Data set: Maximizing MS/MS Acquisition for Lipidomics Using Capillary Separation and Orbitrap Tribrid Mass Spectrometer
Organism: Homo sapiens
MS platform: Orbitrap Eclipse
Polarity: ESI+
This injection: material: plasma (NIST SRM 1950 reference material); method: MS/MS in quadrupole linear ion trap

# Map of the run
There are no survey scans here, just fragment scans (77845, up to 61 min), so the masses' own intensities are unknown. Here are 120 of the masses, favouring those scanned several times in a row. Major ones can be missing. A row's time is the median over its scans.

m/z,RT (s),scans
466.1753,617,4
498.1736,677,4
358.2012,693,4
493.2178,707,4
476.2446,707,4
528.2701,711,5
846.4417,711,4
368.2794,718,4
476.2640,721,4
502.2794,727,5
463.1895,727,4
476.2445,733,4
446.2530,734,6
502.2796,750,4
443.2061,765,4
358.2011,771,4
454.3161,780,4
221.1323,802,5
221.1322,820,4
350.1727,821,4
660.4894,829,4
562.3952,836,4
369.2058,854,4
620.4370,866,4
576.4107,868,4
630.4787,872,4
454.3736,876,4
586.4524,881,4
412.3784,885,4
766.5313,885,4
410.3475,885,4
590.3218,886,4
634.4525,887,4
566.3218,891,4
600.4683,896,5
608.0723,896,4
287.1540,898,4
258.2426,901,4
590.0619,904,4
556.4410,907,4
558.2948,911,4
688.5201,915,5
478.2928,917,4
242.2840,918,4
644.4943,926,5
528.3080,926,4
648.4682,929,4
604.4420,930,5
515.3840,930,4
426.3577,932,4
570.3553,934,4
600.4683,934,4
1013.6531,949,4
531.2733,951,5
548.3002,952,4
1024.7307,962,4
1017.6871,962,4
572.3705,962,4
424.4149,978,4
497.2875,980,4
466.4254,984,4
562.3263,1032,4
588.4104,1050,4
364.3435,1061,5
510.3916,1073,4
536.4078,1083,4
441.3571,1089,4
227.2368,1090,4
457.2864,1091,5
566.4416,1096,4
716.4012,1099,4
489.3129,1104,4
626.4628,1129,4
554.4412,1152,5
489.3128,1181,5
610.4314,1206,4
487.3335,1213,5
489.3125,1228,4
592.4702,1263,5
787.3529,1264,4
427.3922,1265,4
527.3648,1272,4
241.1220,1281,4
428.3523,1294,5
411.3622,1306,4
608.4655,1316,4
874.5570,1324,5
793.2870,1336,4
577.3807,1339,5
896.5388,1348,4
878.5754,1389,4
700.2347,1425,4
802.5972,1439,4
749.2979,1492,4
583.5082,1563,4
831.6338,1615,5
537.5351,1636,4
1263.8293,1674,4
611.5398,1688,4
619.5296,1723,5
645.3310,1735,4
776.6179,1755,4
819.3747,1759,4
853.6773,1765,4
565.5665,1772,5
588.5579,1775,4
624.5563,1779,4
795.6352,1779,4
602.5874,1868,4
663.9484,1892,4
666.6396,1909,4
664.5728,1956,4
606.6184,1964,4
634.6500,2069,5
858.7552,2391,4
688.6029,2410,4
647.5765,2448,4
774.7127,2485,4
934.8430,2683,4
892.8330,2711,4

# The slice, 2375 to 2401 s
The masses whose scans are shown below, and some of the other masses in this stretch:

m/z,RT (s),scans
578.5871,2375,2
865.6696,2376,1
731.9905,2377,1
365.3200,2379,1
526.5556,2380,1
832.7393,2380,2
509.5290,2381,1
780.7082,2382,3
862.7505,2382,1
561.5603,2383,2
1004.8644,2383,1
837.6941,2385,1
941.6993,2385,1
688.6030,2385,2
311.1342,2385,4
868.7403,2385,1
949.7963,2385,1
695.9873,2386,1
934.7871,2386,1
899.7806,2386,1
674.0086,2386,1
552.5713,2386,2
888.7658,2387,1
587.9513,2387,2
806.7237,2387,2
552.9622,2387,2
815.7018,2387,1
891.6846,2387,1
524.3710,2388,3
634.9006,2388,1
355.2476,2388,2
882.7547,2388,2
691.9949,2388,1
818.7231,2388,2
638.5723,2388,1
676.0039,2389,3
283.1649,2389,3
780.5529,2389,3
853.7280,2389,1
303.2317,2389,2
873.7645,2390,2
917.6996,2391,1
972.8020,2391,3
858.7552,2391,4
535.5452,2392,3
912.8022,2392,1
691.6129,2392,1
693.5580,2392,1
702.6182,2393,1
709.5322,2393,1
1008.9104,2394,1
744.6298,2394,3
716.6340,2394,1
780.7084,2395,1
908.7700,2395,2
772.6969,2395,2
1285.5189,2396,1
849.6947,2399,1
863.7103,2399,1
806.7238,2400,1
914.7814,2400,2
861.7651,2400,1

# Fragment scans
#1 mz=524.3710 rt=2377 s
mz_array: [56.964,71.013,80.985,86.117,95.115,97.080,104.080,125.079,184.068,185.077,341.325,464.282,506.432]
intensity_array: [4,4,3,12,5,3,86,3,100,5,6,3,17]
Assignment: Ion formula C26H55NO7P+; adduct and structure open. Much of the strong signal is not assigned to this ion.

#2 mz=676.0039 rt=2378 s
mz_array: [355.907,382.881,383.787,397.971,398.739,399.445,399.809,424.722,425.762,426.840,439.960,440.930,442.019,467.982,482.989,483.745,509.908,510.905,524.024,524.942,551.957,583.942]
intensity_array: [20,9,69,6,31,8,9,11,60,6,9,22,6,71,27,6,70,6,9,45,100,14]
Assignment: Likely inorganic or metal-containing ion.

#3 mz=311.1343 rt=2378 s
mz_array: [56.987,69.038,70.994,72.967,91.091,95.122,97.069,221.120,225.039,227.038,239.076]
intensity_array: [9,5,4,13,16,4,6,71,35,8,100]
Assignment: Likely siloxane background ion. This scan alone may not settle the call.

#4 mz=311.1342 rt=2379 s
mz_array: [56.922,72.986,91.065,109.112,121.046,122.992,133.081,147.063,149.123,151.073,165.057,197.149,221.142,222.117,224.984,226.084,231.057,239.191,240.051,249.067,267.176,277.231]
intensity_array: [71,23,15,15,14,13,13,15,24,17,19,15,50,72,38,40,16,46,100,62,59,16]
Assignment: Likely siloxane background ion. This scan alone may not settle the call.

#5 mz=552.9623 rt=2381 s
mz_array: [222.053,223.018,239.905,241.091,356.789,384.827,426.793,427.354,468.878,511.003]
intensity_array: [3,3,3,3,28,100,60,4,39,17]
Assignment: Likely inorganic or metal-containing ion. This scan alone may not settle the call.

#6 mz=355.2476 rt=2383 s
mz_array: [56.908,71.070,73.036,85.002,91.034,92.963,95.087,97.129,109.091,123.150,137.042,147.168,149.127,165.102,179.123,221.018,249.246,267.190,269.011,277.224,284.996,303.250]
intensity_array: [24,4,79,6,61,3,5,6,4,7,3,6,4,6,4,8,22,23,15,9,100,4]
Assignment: Likely siloxane background ion. This scan alone may not settle the call.

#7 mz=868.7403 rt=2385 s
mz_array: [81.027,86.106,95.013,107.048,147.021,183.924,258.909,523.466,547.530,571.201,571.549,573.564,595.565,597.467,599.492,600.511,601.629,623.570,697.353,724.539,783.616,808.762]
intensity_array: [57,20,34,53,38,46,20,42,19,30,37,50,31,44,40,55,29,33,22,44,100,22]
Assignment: Tentative composition C55H98NO6+. Much of the strong signal is not assigned to this ion.

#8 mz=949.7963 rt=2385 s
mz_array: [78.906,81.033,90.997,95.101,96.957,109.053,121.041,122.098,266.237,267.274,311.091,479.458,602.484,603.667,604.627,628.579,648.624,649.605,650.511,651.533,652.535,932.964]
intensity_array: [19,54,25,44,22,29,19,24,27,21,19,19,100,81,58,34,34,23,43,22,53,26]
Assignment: Tentative composition C60H105N2O6+. Another ion of the same compound would help confirm this.

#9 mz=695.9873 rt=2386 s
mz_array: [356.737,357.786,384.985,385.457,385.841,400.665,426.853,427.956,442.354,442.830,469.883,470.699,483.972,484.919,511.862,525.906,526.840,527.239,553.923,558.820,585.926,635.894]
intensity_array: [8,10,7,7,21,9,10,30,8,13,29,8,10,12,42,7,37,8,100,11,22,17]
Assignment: Likely inorganic or metal-containing ion.

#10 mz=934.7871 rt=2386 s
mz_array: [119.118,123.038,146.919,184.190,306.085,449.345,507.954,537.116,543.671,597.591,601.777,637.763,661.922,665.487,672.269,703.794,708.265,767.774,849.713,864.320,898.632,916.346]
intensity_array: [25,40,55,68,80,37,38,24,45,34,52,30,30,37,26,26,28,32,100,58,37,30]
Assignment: Tentative composition C60H104NO6+. Much of the strong signal is not assigned to this ion.

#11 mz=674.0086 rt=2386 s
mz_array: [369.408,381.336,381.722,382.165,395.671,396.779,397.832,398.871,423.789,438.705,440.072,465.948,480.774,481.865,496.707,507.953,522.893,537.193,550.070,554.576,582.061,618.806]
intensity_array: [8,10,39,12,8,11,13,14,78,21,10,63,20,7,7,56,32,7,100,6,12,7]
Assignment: Likely inorganic or metal-containing ion.

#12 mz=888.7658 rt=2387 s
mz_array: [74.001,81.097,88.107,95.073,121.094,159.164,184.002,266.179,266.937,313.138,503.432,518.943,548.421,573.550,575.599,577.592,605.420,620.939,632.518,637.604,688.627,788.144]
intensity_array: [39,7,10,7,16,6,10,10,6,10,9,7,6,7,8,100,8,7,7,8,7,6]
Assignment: Tentative composition C55H102NO7+. Another ion of the same compound would help confirm this.
Peaks: m/z 577.592 C39H77O2+

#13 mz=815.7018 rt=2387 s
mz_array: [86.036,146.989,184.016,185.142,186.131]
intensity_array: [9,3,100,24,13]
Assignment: Probably SM 42:1;O2, C47H95N2O6P, as [M+H]+. This scan alone may not settle the call.
Peaks: m/z 184.016 C7H7NO3P+

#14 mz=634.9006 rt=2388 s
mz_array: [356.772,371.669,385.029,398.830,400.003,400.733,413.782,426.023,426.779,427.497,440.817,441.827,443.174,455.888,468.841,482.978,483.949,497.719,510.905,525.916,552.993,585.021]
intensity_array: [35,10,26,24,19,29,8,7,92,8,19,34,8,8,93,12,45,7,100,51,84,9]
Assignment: Likely inorganic or metal-containing ion.

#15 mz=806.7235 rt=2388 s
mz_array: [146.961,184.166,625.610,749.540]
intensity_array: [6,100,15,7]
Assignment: Tentative composition C50H96NO6+. Much of the strong signal is not assigned to this ion.

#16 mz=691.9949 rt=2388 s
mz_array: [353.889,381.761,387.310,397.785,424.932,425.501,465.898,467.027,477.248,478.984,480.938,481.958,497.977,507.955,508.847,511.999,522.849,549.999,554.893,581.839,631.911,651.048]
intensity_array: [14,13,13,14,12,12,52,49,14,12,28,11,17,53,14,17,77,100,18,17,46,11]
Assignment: Likely inorganic or metal-containing ion.

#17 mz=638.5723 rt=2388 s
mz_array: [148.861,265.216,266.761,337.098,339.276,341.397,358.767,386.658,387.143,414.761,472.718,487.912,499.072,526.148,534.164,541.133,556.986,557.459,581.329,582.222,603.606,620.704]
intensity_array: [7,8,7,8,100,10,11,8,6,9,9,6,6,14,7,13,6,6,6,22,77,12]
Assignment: Tentative composition C39H76NO5+. Much of the strong signal is not assigned to this ion.

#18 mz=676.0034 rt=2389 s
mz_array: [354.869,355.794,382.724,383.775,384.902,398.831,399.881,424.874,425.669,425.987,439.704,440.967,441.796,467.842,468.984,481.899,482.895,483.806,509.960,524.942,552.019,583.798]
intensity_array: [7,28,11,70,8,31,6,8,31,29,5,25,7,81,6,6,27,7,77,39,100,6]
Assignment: Likely inorganic or metal-containing ion.

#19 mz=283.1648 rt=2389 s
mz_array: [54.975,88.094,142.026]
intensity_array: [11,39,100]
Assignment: Tentative composition C14H23N2O4+. This scan alone may not settle the call.
Peaks: m/z 142.026 C6H6O4+•
Structure candidates for C7H11NO2 [2M+H]+, most likely first: 0.24 1-morpholin-4-ylprop-2-en-1-one, C=CC(=O)N1CCOCC1; 0.76 none of these

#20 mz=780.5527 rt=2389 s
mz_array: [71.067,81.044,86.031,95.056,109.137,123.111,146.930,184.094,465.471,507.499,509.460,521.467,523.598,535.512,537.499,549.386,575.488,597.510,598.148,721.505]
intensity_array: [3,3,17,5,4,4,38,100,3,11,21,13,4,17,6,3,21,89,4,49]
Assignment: Probably PC 34:2, C42H80NO8P, as [M+Na]+. Another ion of the same compound would help confirm this.
Peaks: m/z 184.094 C7H15NNaO3+; m/z 537.499 C36H66NaO+

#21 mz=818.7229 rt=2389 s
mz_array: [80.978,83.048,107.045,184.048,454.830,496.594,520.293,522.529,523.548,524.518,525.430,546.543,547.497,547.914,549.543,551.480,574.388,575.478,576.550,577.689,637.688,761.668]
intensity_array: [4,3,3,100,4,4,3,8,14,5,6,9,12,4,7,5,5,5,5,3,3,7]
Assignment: Tentative composition C51H96NO6+. This scan alone may not settle the call. Much of the strong signal is not assigned to this ion.

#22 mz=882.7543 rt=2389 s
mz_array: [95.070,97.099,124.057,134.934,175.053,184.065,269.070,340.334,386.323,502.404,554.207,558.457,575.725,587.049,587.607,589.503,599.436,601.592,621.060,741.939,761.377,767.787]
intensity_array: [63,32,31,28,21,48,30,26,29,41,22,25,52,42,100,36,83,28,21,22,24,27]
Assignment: Tentative composition C56H100NO6+.

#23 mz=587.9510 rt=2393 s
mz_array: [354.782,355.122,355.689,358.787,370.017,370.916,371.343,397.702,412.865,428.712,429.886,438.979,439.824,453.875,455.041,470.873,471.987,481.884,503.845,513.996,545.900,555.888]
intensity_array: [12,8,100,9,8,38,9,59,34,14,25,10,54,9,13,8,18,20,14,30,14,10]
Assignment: Likely inorganic or metal-containing ion.

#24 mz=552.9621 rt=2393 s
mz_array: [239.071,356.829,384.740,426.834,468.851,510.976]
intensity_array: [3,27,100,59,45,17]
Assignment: Likely inorganic or metal-containing ion.

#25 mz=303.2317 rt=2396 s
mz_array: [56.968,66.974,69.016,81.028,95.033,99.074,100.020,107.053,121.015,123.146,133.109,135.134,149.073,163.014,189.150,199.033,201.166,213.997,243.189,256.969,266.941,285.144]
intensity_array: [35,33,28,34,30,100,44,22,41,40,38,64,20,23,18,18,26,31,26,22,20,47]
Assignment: Tentative composition C20H31O2+. Much of the strong signal is not assigned to this ion.

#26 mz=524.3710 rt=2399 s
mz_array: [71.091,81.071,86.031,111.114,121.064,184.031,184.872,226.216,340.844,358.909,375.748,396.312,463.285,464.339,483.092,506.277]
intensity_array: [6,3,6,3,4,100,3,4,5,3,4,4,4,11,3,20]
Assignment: Tentative composition C26H55NO7P+.

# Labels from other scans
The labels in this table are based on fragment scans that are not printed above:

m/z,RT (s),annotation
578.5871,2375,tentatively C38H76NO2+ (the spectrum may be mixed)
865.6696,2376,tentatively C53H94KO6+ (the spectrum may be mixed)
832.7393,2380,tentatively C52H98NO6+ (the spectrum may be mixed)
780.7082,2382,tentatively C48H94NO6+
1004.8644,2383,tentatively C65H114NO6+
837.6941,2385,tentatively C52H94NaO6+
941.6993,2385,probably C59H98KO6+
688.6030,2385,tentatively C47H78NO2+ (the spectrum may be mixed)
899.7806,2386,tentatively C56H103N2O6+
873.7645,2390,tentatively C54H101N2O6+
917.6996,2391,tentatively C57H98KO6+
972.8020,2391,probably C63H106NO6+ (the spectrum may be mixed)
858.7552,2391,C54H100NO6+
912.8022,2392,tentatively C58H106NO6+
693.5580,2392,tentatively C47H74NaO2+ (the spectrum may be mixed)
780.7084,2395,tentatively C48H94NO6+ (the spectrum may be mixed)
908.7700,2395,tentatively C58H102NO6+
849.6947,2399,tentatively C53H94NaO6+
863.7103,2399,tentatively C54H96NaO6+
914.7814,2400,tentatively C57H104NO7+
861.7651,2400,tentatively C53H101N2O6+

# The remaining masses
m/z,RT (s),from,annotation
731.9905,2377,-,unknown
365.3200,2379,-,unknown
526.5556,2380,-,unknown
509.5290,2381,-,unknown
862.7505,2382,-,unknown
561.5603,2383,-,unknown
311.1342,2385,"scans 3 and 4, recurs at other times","probably a siloxane background ion (perhaps background, or a peak's tail)"
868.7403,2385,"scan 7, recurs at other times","tentatively C55H98NO6+ (the spectrum may be mixed) (perhaps background, or a peak's tail)"
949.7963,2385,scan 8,tentatively C60H105N2O6+
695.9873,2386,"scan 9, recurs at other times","probably an inorganic or metal-containing ion (perhaps background, or a peak's tail)"
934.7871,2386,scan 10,tentatively C60H104NO6+ (the spectrum may be mixed)
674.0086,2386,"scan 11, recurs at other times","probably an inorganic or metal-containing ion (perhaps background, or a peak's tail)"
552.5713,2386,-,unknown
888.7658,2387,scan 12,tentatively C55H102NO7+
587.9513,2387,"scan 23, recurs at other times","probably an inorganic or metal-containing ion (perhaps background, or a peak's tail)"
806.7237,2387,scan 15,tentatively C50H96NO6+ (the spectrum may be mixed)
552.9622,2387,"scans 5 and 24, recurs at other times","probably an inorganic or metal-containing ion (perhaps background, or a peak's tail)"
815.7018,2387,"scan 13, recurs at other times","likely SM 42:1;O2, C47H95N2O6P [M+H]+ (perhaps background, or a peak's tail)"
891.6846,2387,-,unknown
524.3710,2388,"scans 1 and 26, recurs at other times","probably C26H55NO7P+ (the spectrum may be mixed) (perhaps background, or a peak's tail)"
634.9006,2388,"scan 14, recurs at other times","probably an inorganic or metal-containing ion (perhaps background, or a peak's tail)"
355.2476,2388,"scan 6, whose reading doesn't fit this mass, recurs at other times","unknown (perhaps background, or a peak's tail)"
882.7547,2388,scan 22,tentatively C56H100NO6+
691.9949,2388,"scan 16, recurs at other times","probably an inorganic or metal-containing ion (perhaps background, or a peak's tail)"
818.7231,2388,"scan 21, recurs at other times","tentatively C51H96NO6+ (the spectrum may be mixed) (perhaps background, or a peak's tail)"
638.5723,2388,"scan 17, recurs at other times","tentatively C39H76NO5+ (the spectrum may be mixed) (perhaps background, or a peak's tail)"
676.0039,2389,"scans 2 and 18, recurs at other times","probably an inorganic or metal-containing ion (perhaps background, or a peak's tail)"
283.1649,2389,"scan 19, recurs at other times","tentatively C14H23N2O4+ (perhaps background, or a peak's tail)"
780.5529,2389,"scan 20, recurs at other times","likely PC 34:2, C42H80NO8P [M+Na]+ (perhaps background, or a peak's tail)"
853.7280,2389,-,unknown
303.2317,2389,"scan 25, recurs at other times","tentatively C20H31O2+ (the spectrum may be mixed) (perhaps background, or a peak's tail)"
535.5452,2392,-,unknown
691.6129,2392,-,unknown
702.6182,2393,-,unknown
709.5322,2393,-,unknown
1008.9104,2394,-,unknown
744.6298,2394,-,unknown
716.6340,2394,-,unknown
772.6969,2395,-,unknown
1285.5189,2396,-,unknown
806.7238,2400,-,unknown